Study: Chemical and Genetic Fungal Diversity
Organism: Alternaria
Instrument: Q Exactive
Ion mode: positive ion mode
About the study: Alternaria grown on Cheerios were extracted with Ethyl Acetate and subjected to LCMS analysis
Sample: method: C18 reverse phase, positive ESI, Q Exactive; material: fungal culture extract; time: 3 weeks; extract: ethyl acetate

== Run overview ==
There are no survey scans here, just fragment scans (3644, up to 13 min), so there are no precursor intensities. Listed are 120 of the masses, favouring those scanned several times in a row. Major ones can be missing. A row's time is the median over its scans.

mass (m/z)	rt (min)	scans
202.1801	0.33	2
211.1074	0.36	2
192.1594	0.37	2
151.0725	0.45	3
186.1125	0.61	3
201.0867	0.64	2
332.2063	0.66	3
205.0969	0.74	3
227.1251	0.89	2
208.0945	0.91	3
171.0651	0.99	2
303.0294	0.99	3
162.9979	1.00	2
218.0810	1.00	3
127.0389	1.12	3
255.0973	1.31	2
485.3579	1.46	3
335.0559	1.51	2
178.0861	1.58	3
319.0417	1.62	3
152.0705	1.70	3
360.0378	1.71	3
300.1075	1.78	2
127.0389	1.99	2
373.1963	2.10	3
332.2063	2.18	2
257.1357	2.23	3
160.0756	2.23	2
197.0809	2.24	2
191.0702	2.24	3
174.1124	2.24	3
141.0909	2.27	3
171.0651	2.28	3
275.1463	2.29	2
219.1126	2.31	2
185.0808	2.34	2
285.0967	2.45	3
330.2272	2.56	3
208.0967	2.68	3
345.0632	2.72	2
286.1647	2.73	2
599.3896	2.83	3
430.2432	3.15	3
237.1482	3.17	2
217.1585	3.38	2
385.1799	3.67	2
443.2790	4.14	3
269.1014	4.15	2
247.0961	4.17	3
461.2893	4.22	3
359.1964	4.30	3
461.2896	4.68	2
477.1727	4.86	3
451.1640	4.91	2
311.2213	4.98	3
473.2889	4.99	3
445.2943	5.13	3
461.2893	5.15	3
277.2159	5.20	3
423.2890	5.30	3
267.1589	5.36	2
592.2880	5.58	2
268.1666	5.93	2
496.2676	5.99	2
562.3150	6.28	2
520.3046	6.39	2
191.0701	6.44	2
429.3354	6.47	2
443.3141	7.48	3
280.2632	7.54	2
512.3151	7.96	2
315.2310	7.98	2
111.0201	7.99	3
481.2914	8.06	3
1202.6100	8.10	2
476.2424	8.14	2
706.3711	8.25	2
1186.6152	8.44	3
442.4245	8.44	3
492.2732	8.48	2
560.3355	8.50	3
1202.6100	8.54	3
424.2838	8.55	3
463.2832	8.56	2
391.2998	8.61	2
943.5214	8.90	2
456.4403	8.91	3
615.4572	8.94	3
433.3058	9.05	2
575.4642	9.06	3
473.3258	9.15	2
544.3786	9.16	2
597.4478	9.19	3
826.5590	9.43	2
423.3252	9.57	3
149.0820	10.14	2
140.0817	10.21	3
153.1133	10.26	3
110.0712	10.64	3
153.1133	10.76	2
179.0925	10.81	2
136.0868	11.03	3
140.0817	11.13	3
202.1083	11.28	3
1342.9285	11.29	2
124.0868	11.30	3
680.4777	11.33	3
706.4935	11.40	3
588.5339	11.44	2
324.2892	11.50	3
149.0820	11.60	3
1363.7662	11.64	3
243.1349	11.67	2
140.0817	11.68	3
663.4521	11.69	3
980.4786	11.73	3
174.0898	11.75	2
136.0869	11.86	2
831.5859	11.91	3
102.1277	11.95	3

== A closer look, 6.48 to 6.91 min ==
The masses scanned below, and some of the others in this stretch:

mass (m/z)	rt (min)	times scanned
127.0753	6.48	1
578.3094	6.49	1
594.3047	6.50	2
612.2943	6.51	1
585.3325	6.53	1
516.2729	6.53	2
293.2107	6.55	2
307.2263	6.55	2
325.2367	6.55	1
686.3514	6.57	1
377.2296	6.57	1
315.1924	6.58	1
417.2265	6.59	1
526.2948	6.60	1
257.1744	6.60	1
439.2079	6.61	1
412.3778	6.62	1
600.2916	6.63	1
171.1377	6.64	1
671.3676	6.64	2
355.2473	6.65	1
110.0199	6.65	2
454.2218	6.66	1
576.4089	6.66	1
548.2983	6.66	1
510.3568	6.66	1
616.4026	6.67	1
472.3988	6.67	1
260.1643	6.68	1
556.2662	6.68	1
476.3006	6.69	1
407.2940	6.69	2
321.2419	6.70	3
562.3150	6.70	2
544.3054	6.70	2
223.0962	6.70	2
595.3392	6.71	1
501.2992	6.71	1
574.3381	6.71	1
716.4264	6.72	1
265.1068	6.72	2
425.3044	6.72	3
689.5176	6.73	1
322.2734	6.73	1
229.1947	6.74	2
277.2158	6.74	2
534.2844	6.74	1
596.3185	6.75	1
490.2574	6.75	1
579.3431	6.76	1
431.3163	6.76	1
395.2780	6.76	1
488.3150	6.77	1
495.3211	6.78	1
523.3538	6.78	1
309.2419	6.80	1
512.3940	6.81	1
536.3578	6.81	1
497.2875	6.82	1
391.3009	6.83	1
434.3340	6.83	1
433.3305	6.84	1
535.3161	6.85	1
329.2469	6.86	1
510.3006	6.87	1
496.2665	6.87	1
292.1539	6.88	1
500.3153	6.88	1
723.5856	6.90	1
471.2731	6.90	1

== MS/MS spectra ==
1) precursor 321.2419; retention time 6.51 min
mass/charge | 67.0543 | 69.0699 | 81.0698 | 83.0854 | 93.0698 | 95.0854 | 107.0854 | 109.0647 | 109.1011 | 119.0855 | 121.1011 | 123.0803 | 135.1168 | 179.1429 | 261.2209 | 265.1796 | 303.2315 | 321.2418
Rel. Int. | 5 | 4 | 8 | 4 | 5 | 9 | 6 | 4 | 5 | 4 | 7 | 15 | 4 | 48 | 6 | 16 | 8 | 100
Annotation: The ion is C20H33O3+. (p = 1.00).
Peak formulas, by exact mass:
67.0543 = C5H7+
69.0699 = C5H9+
81.0698 = C6H9+
83.0854 = C6H11+
93.0698 = C7H9+
95.0854 = C7H11+
107.0854 = C8H11+
109.0647 = C7H9O+
109.1011 = C8H13+
119.0855 = C9H11+
123.0803 = C8H11O+
135.1168 = C10H15+
179.1429 = C12H19O+
261.2209 = C18H29O+ (loss of C2H4O2)
265.1796 = C16H25O3+ (loss of C4H8)
303.2315 = C20H31O2+ (loss of H2O)
321.2418 = precursor

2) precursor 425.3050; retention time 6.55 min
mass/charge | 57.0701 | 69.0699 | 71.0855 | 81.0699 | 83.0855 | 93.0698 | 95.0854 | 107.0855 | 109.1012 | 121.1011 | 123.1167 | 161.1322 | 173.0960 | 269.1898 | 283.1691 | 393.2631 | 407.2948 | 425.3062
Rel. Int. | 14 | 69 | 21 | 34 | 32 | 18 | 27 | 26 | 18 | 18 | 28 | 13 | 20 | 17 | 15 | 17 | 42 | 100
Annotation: The ion is C28H41O3+. (p = 1.00). Class: Steroids and steroid derivatives.
Peak formulas, by exact mass:
57.0701 = C4H9+
69.0699 = C5H9+
71.0855 = C5H11+
81.0699 = C6H9+
83.0855 = C6H11+
93.0698 = C7H9+
95.0854 = C7H11+
107.0855 = C8H11+
109.1012 = C8H13+
123.1167 = C9H15+
161.1322 = C12H17+
173.0960 = C12H13O+
269.1898 = C19H25O+
283.1691 = C19H23O2+
407.2948 = C28H39O2+ (loss of H2O)
425.3062 = precursor

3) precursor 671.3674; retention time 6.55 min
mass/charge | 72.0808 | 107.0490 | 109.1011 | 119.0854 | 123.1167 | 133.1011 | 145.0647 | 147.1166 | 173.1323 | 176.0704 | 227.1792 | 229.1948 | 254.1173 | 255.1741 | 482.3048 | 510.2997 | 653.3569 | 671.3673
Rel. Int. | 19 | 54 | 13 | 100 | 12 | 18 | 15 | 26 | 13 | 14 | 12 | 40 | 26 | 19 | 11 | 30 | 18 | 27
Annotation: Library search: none. Formula candidates: C40H51N2O7+ 0.36. Losses from the precursor: H2O to 653.3569. Fragments with one fitting formula: 173.1323 C13H17+, 147.1166 C11H15+, 133.1011 C10H13+, 123.1167 C9H15+, 119.0854 C9H11+, 109.1011 C8H13+, 107.0490 C7H7O+, 72.0808 C4H10N+.

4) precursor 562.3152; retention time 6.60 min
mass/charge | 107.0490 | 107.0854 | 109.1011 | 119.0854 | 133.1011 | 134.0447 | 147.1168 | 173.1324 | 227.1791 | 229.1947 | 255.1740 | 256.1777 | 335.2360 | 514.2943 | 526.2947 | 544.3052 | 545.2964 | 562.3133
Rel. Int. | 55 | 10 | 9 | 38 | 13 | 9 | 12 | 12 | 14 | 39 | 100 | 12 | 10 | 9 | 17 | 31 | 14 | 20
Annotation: Ion formula probably C34H44NO6+. (p = 0.60).
Peak formulas, by exact mass:
107.0490 = C7H7O+
107.0854 = C8H11+
109.1011 = C8H13+
119.0854 = C9H11+
133.1011 = C10H13+
134.0447 = C4H8NO4+
147.1168 = C11H15+
173.1324 = C13H17+
227.1791 = C17H23+
229.1947 = C17H25+
255.1740 = C18H23O+
335.2360 = C24H31O+
514.2943 = C33H40NO4+ (loss of CH4O2)
526.2947 = C34H40NO4+ (loss of 2 H2O)
544.3052 = C34H42NO5+ (loss of H2O)
562.3133 = precursor

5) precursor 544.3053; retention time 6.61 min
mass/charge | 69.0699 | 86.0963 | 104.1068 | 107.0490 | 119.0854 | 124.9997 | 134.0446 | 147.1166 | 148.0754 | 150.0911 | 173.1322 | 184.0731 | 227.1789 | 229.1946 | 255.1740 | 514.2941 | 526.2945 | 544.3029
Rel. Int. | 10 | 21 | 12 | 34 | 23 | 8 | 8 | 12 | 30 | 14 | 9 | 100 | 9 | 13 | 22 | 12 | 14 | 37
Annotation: The ion is best explained as C34H42NO5+.
Peak formulas, by exact mass:
69.0699 = C5H9+
86.0963 = C5H12N+
104.1068 = C5H14NO+
107.0490 = C7H7O+
119.0854 = C9H11+
134.0446 = C4H8NO4+
147.1166 = C11H15+
148.0754 = C9H10NO+
150.0911 = C9H12NO+
173.1322 = C13H17+
227.1789 = C17H23+
229.1946 = C17H25+
255.1740 = C18H23O+
514.2941 = C33H40NO4+ (loss of CH2O)
526.2945 = C34H40NO4+ (loss of H2O)
544.3029 = precursor

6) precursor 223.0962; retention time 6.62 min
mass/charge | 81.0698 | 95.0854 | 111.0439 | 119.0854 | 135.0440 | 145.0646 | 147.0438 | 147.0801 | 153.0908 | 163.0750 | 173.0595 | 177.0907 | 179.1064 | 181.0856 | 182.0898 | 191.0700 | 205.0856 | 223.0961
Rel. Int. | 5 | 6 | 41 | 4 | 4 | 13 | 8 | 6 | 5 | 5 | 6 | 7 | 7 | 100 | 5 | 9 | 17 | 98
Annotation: The ion is C12H15O4+. (p = 1.00).
Peak formulas, by exact mass:
81.0698 = C6H9+
95.0854 = C7H11+
111.0439 = C6H7O2+
119.0854 = C9H11+
135.0440 = C8H7O2+ (loss of C4H8O2)
145.0646 = C10H9O+ (loss of C2H6O3)
147.0438 = C9H7O2+ (loss of C3H8O2)
147.0801 = C10H11O+ (loss of C2H4O3)
153.0908 = C9H13O2+ (loss of C3H2O2)
163.0750 = C10H11O2+ (loss of C2H4O2)
173.0595 = C11H9O2+
177.0907 = C11H13O2+ (loss of CH2O2)
179.1064 = C11H15O2+ (loss of CO2)
181.0856 = C10H13O3+ (loss of C2H2O)
191.0700 = C11H11O3+ (loss of CH4O)
205.0856 = C12H13O3+ (loss of H2O)
223.0961 = precursor

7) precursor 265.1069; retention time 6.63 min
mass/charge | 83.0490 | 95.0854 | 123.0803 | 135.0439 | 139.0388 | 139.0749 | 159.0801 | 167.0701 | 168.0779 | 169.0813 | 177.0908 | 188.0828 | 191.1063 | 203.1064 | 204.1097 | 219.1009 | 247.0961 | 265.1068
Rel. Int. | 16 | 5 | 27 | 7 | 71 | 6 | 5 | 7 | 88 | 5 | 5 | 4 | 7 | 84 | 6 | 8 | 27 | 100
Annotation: The ion is C14H17O5+. (p = 1.00).
Peak formulas, by exact mass:
83.0490 = C5H7O+
95.0854 = C7H11+
123.0803 = C8H11O+
135.0439 = C8H7O2+
139.0388 = C7H7O3+
139.0749 = C8H11O2+
159.0801 = C11H11O+
167.0701 = C9H11O3+ (loss of C5H6O2)
168.0779 = C9H12O3+•
177.0908 = C11H13O2+ (loss of C3H4O3)
191.1063 = C12H15O2+ (loss of C2H2O3)
203.1064 = C13H15O2+ (loss of CH2O3)
219.1009 = C13H15O3+ (loss of CH2O2)
247.0961 = C14H15O4+ (loss of H2O)
265.1068 = precursor

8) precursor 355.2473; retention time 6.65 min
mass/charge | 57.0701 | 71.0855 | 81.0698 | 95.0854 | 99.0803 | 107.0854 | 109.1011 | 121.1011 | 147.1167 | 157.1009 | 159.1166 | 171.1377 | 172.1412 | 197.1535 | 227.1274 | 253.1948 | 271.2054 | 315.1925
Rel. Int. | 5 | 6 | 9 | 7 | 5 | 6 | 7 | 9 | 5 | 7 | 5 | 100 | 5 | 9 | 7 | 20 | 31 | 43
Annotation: Ion formula probably C20H35O5+. (p = 0.71).
Peak formulas, by exact mass:
57.0701 = C4H9+
71.0855 = C5H11+
81.0698 = C6H9+
95.0854 = C7H11+
99.0803 = C6H11O+
107.0854 = C8H11+
109.1011 = C8H13+
147.1167 = C11H15+
157.1009 = C12H13+
159.1166 = C12H15+
171.1377 = C10H19O2+
197.1535 = C12H21O2+
227.1274 = C12H19O4+
253.1948 = C19H25+
271.2054 = C19H27O+

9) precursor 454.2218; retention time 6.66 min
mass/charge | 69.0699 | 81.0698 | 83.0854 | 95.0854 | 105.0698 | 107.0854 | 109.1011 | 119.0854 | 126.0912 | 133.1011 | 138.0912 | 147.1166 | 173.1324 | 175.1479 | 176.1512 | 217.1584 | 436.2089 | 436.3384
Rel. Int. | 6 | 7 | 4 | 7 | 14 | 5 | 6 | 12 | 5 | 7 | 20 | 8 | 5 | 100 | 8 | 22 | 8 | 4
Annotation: The ion is C26H32NO6+. (p = 0.96).
Peak formulas, by exact mass:
69.0699 = C5H9+
81.0698 = C6H9+
83.0854 = C6H11+
95.0854 = C7H11+
105.0698 = C8H9+
107.0854 = C8H11+
109.1011 = C8H13+
119.0854 = C9H11+
126.0912 = C7H12NO+
133.1011 = C10H13+
138.0912 = C8H12NO+
147.1166 = C11H15+
173.1324 = C13H17+
175.1479 = C13H19+
217.1584 = C15H21O+

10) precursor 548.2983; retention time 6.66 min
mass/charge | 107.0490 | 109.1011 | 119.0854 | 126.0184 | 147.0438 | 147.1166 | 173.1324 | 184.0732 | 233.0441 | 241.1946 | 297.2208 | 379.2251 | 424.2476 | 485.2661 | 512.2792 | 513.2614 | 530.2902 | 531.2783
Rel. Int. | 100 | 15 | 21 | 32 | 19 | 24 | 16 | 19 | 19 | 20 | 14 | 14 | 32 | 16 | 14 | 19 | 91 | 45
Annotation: C33H42NO6+; most likely C33H41NO6 as [M+H]+. No structure assigned. A better scan would help confirm this. (p = 0.80).
Peak formulas, by exact mass:
107.0490 = C7H7O+
109.1011 = C8H13+
119.0854 = C9H11+
126.0184 = C5H4NO3+
147.0438 = C9H7O2+
147.1166 = C11H15+
173.1324 = C13H17+
233.0441 = C12H9O5+
241.1946 = C18H25+
297.2208 = C21H29O+
379.2251 = C25H31O3+
424.2476 = C26H34NO4+
512.2792 = C33H38NO4+ (loss of 2 H2O)
513.2614 = C33H37O5+ (loss of H2O + NH3)
530.2902 = C33H40NO5+ (loss of H2O)

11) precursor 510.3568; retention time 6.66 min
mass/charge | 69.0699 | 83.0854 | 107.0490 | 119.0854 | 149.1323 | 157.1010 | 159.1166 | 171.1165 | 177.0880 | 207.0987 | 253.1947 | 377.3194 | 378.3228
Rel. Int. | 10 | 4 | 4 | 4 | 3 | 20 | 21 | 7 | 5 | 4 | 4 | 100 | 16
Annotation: Ion formula probably C32H48NO4+. (p = 0.88).
Peak formulas, by exact mass:
69.0699 = C5H9+
107.0490 = C7H7O+
157.1010 = C12H13+
159.1166 = C12H15+
171.1165 = C13H15+
377.3194 = C28H41+

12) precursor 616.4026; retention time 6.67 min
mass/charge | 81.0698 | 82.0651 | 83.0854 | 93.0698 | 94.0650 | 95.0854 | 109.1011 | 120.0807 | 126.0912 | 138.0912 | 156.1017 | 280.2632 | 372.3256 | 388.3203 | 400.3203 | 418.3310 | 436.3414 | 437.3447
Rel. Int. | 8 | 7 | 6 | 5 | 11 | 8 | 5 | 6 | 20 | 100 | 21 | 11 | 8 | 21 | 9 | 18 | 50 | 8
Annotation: C32H58NO10+; most likely C32H57NO10 as [M+H]+. No structure assigned. (p = 0.89).
Peak formulas, by exact mass:
81.0698 = C6H9+
82.0651 = C5H8N+
83.0854 = C6H11+
93.0698 = C7H9+
94.0650 = C6H8N+
95.0854 = C7H11+
109.1011 = C8H13+
120.0807 = C8H10N+
126.0912 = C7H12NO+
138.0912 = C8H12NO+
156.1017 = C8H14NO2+
280.2632 = C18H34NO+
372.3256 = C25H42NO+
388.3203 = C25H42NO2+
418.3310 = C26H44NO3+
436.3414 = C26H46NO4+

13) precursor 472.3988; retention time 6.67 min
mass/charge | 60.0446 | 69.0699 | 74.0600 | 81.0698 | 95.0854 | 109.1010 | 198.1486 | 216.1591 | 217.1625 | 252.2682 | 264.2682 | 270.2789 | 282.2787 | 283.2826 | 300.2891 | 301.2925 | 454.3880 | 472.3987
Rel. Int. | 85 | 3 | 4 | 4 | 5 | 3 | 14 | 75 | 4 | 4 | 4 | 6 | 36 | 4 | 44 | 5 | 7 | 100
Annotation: A weak lead: Cer 27:1;O4, C27H53NO5, [M+H]+. (p = 0.68).
Peak formulas, by exact mass:
60.0446 = C2H6NO+
69.0699 = C5H9+
74.0600 = C3H8NO+
81.0698 = C6H9+
95.0854 = C7H11+
198.1486 = C11H20NO2+
216.1591 = C11H22NO3+
252.2682 = C17H34N+
264.2682 = C18H34N+
270.2789 = C17H36NO+
282.2787 = C18H36NO+
300.2891 = C18H38NO2+
454.3880 = C27H52NO4+ (loss of H2O)
472.3987 = precursor

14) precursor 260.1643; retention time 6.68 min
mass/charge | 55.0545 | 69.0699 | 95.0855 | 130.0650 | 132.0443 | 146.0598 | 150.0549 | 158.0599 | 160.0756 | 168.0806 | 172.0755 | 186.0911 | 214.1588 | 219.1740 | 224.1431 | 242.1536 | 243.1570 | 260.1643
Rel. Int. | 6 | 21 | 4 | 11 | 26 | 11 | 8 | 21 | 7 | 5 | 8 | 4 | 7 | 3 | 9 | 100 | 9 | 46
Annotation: The ion is C16H22NO2+. (p = 1.00).
Peak formulas, by exact mass:
55.0545 = C4H7+
69.0699 = C5H9+
95.0855 = C7H11+
130.0650 = C9H8N+
132.0443 = C8H6NO+
146.0598 = C9H8NO+
150.0549 = C8H8NO2+
158.0599 = C10H8NO+
160.0756 = C10H10NO+
172.0755 = C11H10NO+ (loss of C5H12O)
214.1588 = C15H20N+ (loss of CH2O2)
224.1431 = C16H18N+ (loss of 2 H2O)
242.1536 = C16H20NO+ (loss of H2O)
260.1643 = precursor

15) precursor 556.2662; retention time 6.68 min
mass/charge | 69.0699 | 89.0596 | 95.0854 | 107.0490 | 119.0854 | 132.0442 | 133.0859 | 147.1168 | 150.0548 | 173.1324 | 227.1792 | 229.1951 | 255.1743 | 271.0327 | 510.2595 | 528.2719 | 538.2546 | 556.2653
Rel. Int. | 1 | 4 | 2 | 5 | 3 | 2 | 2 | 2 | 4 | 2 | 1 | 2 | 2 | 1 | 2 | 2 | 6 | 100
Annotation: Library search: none. Formula candidates: C27H43NO9P+ 0.70; C29H38N3O8+ 0.14. The first would be C27H42NO9P as [M+H]+. Under C27H43NO9P+: assigned product ions: 538.2546 C27H41NO8P+, 528.2719 C26H43NO8P+, 510.2595 C26H41NO7P+, 255.1743 C18H23O+, 229.1951 C17H25+, 227.1792 C17H23+, 173.1324 C13H17+, 150.0548 C8H8NO2+, 147.1168 C11H15+, 133.0859 C6H13O3+, 132.0442 C8H6NO+, 119.0854 C9H11+, 107.0490 C7H7O+, 95.0854 C7H11+, 89.0596 C4H9O2+, 69.0699 C5H9+. Losses from the precursor: H2O to 538.2546, CO to 528.2719, CH2O2 to 510.2595.

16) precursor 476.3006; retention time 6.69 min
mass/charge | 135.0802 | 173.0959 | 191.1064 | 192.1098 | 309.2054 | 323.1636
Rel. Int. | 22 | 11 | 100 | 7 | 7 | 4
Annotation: Likely CCCCOCCOCC(O)COc1ccc(C(C)(C)c2ccc(OCC3CO3)cc2)cc1 (C27H38O6, [M+NH4]+). (p = 0.78). Class: Benzene and substituted derivatives.
Peak formulas, by exact mass:
135.0802 = C9H11O+
173.0959 = C12H13O+
191.1064 = C12H15O2+
309.2054 = C18H29O4+
Chance of each structure for C27H38O6 [M+NH4]+:
CCCCOCCOCC(O)COc1ccc(C(C)(C)c2ccc(OCC3CO3)cc2)cc1 78%
something else 22%

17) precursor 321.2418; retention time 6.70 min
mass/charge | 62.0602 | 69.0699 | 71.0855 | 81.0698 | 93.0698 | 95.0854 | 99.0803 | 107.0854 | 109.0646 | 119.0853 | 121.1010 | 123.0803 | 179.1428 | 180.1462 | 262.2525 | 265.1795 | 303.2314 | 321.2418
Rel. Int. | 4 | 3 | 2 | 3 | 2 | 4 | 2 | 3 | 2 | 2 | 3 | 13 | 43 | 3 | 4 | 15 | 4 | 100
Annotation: A weak lead: FA 20:4;O, C20H32O3, [M+H]+. (p = 0.53).
Peak formulas, by exact mass:
69.0699 = C5H9+
71.0855 = C5H11+
81.0698 = C6H9+
93.0698 = C7H9+
95.0854 = C7H11+
99.0803 = C6H11O+
107.0854 = C8H11+
109.0646 = C7H9O+
119.0853 = C9H11+
123.0803 = C8H11O+
179.1428 = C12H19O+
265.1795 = C16H25O3+ (loss of C4H8)
303.2314 = C20H31O2+ (loss of H2O)
321.2418 = precursor

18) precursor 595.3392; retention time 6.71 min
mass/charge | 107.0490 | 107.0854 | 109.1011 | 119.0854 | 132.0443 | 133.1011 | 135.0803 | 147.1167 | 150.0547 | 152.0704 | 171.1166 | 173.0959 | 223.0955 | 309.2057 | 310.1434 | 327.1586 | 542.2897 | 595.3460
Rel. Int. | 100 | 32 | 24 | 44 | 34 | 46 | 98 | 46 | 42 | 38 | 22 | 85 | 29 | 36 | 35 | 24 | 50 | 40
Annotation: Ion formula probably C34H47N2O7+. Another ion of the same compound would help confirm this. (p = 0.54).
Peak formulas, by exact mass:
107.0490 = C7H7O+
107.0854 = C8H11+
109.1011 = C8H13+
119.0854 = C9H11+
132.0443 = C8H6NO+
133.1011 = C10H13+
135.0803 = C9H11O+
147.1167 = C11H15+
150.0547 = C8H8NO2+
152.0704 = C8H10NO2+
171.1166 = C13H15+
173.0959 = C12H13O+
223.0955 = C12H15O4+
309.2057 = C18H29O4+
310.1434 = C19H20NO3+
327.1586 = C20H23O4+
542.2897 = C34H40NO5+ (loss of 2 H2O + NH3)

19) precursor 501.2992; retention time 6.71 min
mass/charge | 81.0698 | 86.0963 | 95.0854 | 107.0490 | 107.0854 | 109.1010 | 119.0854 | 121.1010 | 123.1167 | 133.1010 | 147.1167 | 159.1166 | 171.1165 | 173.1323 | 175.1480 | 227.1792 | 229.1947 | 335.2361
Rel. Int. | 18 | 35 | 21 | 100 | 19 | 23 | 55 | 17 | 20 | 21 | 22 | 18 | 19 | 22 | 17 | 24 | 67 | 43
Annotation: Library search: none. Formula candidates: C25H45N2O6S+ 0.21. Fragments with one fitting formula: 173.1323 C13H17+, 171.1165 C13H15+, 159.1166 C12H15+, 147.1167 C11H15+, 133.1010 C10H13+, 123.1167 C9H15+, 119.0854 C9H11+, 109.1010 C8H13+, 107.0854 C8H11+, 107.0490 C7H7O+, 95.0854 C7H11+, 86.0963 C5H12N+, 81.0698 C6H9+. Commonly read as 86.0963 (leucine or isoleucine immonium), though other structures fit.

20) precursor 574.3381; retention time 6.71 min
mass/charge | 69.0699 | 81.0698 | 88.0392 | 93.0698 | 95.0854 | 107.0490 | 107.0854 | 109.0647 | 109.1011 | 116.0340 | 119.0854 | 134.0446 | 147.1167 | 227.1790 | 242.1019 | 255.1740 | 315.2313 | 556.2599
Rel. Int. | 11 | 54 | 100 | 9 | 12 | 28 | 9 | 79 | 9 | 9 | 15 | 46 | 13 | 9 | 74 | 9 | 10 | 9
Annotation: Ion formula probably C32H48NO8+. (p = 0.77).
Peak formulas, by exact mass:
69.0699 = C5H9+
81.0698 = C6H9+
88.0392 = C3H6NO2+
93.0698 = C7H9+
95.0854 = C7H11+
107.0490 = C7H7O+
107.0854 = C8H11+
109.0647 = C7H9O+
109.1011 = C8H13+
116.0340 = C4H6NO3+
119.0854 = C9H11+
134.0446 = C4H8NO4+
147.1167 = C11H15+
227.1790 = C17H23+
242.1019 = C11H16NO5+
255.1740 = C18H23O+
315.2313 = C21H31O2+

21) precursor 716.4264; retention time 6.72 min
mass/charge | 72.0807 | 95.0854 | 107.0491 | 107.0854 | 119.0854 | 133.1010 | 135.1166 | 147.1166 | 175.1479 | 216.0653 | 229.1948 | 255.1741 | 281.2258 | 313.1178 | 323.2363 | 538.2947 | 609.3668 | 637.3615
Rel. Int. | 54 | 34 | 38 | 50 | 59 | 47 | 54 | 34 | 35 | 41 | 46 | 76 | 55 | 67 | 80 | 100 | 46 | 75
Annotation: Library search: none. Formula candidates: C42H58N3O7+ 0.40. Fragments with one fitting formula: 147.1166 C11H15+, 135.1166 C10H15+, 133.1010 C10H13+, 119.0854 C9H11+, 107.0854 C8H11+, 107.0491 C7H7O+, 95.0854 C7H11+, 72.0807 C4H10N+.

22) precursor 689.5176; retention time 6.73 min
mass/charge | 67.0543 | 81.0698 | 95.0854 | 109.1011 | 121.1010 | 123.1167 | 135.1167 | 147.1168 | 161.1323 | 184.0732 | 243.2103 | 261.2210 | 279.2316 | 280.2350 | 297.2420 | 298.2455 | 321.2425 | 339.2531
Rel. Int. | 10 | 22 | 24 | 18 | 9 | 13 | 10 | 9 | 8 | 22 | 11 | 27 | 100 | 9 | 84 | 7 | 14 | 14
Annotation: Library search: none. Formula candidates: C38H73O10+ 0.57. The first would be C38H72O10 as [M+H]+. Under C38H73O10+: assigned ions: 339.2531 C20H35O4+, 321.2425 C20H33O3+, 297.2420 C18H33O3+, 279.2316 C18H31O2+, 261.2210 C18H29O+, 243.2103 C18H27+, 161.1323 C12H17+, 147.1168 C11H15+, 135.1167 C10H15+, 123.1167 C9H15+, 109.1011 C8H13+, 95.0854 C7H11+, 81.0698 C6H9+, 67.0543 C5H7+.

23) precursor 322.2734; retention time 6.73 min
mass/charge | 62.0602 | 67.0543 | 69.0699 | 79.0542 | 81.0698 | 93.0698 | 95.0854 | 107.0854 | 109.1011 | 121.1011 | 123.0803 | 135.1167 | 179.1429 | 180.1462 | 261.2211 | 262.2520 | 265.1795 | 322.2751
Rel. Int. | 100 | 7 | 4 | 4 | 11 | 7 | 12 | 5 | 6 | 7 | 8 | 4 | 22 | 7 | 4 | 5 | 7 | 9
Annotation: A weak lead: NAE 18:3, C20H35NO2, [M+H]+. (p = 0.95).
Peak formulas, by exact mass:
62.0602 = C2H8NO+
67.0543 = C5H7+
69.0699 = C5H9+
81.0698 = C6H9+
93.0698 = C7H9+
95.0854 = C7H11+
107.0854 = C8H11+
109.1011 = C8H13+
123.0803 = C8H11O+
179.1429 = C12H19O+
261.2211 = C18H29O+ (loss of C2H7NO)
262.2520 = C18H32N+ (loss of C2H4O2)
322.2751 = precursor

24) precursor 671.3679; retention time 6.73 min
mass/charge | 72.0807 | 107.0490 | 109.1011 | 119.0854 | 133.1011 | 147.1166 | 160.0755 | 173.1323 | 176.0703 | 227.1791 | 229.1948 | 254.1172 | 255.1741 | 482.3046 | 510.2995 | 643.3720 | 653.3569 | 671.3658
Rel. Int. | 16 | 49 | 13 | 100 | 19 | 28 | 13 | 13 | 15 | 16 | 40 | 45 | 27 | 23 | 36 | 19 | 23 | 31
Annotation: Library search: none. Formula candidates: C40H51N2O7+ 0.53. The first would be C40H50N2O7 as [M+H]+. Under C40H51N2O7+: peaks explained: 653.3569 C40H49N2O6+, 643.3720 C39H51N2O6+, 510.2995 C34H40NO3+, 482.3046 C33H40NO2+, 255.1741 C18H23O+, 254.1172 C16H16NO2+, 229.1948 C17H25+, 227.1791 C17H23+, 176.0703 C10H10NO2+, 173.1323 C13H17+, 160.0755 C10H10NO+, 147.1166 C11H15+, 133.1011 C10H13+, 119.0854 C9H11+, 109.1011 C8H13+, 107.0490 C7H7O+, 72.0807 C4H10N+. Losses from the precursor: H2O to 653.3569, CO to 643.3720.

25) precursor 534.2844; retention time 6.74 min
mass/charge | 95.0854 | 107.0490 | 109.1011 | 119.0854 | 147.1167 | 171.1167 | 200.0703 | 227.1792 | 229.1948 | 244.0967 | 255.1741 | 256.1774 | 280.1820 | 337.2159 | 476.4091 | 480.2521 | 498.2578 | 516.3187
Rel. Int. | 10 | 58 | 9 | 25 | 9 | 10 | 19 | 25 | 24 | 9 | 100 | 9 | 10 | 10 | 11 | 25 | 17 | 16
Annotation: Ion formula probably C32H40NO6+. A better scan would help confirm this. (p = 0.77).
Peak formulas, by exact mass:
95.0854 = C7H11+
107.0490 = C7H7O+
109.1011 = C8H13+
119.0854 = C9H11+
147.1167 = C11H15+
171.1167 = C13H15+
200.0703 = C12H10NO2+
227.1792 = C17H23+
229.1948 = C17H25+
244.0967 = C14H14NO3+
255.1741 = C18H23O+
337.2159 = C23H29O2+
480.2521 = C32H34NO3+ (loss of 3 H2O)

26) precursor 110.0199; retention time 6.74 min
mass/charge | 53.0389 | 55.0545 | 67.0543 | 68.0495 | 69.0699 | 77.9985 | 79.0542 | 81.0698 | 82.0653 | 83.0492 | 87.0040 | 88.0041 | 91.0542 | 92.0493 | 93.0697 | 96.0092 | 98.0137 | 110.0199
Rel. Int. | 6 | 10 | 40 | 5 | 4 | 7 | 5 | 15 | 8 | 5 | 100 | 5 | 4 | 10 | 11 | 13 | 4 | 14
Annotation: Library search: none. Formula: undetermined.

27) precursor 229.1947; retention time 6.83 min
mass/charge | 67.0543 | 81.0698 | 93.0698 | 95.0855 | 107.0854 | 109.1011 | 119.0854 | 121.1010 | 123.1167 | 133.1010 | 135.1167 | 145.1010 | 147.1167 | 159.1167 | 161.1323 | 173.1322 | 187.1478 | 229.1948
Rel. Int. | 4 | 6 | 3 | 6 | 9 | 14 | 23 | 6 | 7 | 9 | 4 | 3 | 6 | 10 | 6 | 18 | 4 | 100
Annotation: The ion is C17H25+. Possibly formed in the source. (p = 0.99).
Peak formulas, by exact mass:
67.0543 = C5H7+
81.0698 = C6H9+
93.0698 = C7H9+
95.0855 = C7H11+
107.0854 = C8H11+
109.1011 = C8H13+
119.0854 = C9H11+
123.1167 = C9H15+
133.1010 = C10H13+ (loss of C7H12)
135.1167 = C10H15+ (loss of C7H10)
145.1010 = C11H13+ (loss of C6H12)
147.1167 = C11H15+ (loss of C6H10)
159.1167 = C12H15+ (loss of C5H10)
161.1323 = C12H17+ (loss of C5H8)
173.1322 = C13H17+ (loss of C4H8)
187.1478 = C14H19+ (loss of C3H6)
229.1948 = precursor

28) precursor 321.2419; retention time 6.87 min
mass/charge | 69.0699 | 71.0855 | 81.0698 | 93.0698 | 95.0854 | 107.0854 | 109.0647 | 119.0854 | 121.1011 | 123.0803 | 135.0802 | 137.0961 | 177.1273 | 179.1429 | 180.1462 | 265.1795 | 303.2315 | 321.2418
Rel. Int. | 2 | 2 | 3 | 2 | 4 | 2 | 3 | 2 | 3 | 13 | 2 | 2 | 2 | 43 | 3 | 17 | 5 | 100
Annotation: A weak lead: FA 20:4;O, C20H32O3, [M+H]+. (p = 0.53).
Peak formulas, by exact mass:
69.0699 = C5H9+
71.0855 = C5H11+
81.0698 = C6H9+
93.0698 = C7H9+
95.0854 = C7H11+
107.0854 = C8H11+
109.0647 = C7H9O+
119.0854 = C9H11+
123.0803 = C8H11O+
135.0802 = C9H11O+
137.0961 = C9H13O+
177.1273 = C12H17O+
179.1429 = C12H19O+
265.1795 = C16H25O3+ (loss of C4H8)
303.2315 = C20H31O2+ (loss of H2O)
321.2418 = precursor

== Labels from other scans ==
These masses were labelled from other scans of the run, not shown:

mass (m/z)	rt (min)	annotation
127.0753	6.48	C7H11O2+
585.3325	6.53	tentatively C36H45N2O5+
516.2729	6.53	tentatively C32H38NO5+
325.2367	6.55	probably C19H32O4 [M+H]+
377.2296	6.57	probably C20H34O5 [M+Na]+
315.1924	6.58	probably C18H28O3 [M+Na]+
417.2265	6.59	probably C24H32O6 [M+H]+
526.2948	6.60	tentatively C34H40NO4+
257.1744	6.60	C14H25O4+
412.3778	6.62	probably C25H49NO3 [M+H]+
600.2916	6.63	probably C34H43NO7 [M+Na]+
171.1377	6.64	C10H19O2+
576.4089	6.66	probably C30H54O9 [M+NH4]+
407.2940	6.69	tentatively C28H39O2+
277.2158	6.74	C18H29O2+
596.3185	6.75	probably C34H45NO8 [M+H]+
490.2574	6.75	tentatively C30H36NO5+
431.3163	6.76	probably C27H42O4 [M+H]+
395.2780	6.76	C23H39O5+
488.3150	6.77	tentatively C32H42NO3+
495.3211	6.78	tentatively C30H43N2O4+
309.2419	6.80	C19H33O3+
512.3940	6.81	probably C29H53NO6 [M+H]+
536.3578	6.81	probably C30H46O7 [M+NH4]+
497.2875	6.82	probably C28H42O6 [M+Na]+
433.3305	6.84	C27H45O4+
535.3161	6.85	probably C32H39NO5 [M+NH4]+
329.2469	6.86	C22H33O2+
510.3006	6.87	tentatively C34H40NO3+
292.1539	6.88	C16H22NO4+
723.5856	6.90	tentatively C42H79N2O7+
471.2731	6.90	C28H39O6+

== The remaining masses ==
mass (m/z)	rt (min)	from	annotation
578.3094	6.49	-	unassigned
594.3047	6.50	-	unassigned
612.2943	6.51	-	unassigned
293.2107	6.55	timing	probably [M+H]+ of the molecule that gives 315.1924 (C18H28O3)
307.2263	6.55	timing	probably [M+H-H2O]+ of the molecule that gives 325.2367 (C19H32O4)
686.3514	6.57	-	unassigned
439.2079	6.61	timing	probably [M+Na]+ of the molecule that gives 417.2265 (C24H32O6)
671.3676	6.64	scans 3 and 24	unassigned
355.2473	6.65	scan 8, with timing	probably [M+H]+ of the molecule that gives 377.2296 (C20H34O5)
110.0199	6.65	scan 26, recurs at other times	unassigned (perhaps background, or a peak's tail)
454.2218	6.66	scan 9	C26H32NO6+
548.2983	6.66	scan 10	probably C33H41NO6 [M+H]+
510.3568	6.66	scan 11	tentatively C32H48NO4+
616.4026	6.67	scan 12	probably C32H57NO10 [M+H]+
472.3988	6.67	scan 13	tentatively Cer 27:1;O4, C27H53NO5 [M+H]+
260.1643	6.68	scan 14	C16H22NO2+
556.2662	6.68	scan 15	unassigned
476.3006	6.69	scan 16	likely CCCCOCCOCC(O)COc1ccc(C(C)(C)c2ccc(OCC3CO3)cc2)cc1, C27H38O6 [M+NH4]+, usually a lab contaminant
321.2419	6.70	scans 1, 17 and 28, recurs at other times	tentatively FA 20:4;O, C20H32O3 [M+H]+ (perhaps background, or a peak's tail)
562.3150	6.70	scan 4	tentatively C34H44NO6+
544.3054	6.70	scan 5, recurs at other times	C34H42NO5+ (perhaps background, or a peak's tail)
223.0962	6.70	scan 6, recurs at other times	C12H15O4+ (perhaps background, or a peak's tail)
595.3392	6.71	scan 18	tentatively C34H47N2O7+
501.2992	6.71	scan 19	unassigned
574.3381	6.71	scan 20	tentatively C32H48NO8+
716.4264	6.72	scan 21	unassigned
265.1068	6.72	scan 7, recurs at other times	C14H17O5+ (perhaps background, or a peak's tail)
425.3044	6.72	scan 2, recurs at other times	C28H41O3+ (perhaps background, or a peak's tail)
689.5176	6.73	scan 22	unassigned
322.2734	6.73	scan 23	tentatively NAE 18:3, C20H35NO2 [M+H]+
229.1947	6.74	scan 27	C17H25+
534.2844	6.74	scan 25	tentatively C32H40NO6+
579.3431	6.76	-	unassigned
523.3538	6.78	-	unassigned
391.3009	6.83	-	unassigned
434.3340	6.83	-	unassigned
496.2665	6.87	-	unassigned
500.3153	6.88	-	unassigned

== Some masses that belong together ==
- At 6.55 min, 2 masses probably come from one molecule, C19H32O4: 325.2367 [M+H]+ and 307.2263 [M+H-H2O]+.
- At 6.57 min, 2 masses probably come from one molecule, C20H34O5: 377.2296 [M+Na]+ and 355.2473 [M+H]+.
- At 6.58 min, 2 masses probably come from one molecule, C18H28O3: 315.1924 [M+Na]+ and 293.2107 [M+H]+.
- At 6.59 min, 2 masses probably come from one molecule, C24H32O6: 417.2265 [M+H]+ and 439.2079 [M+Na]+.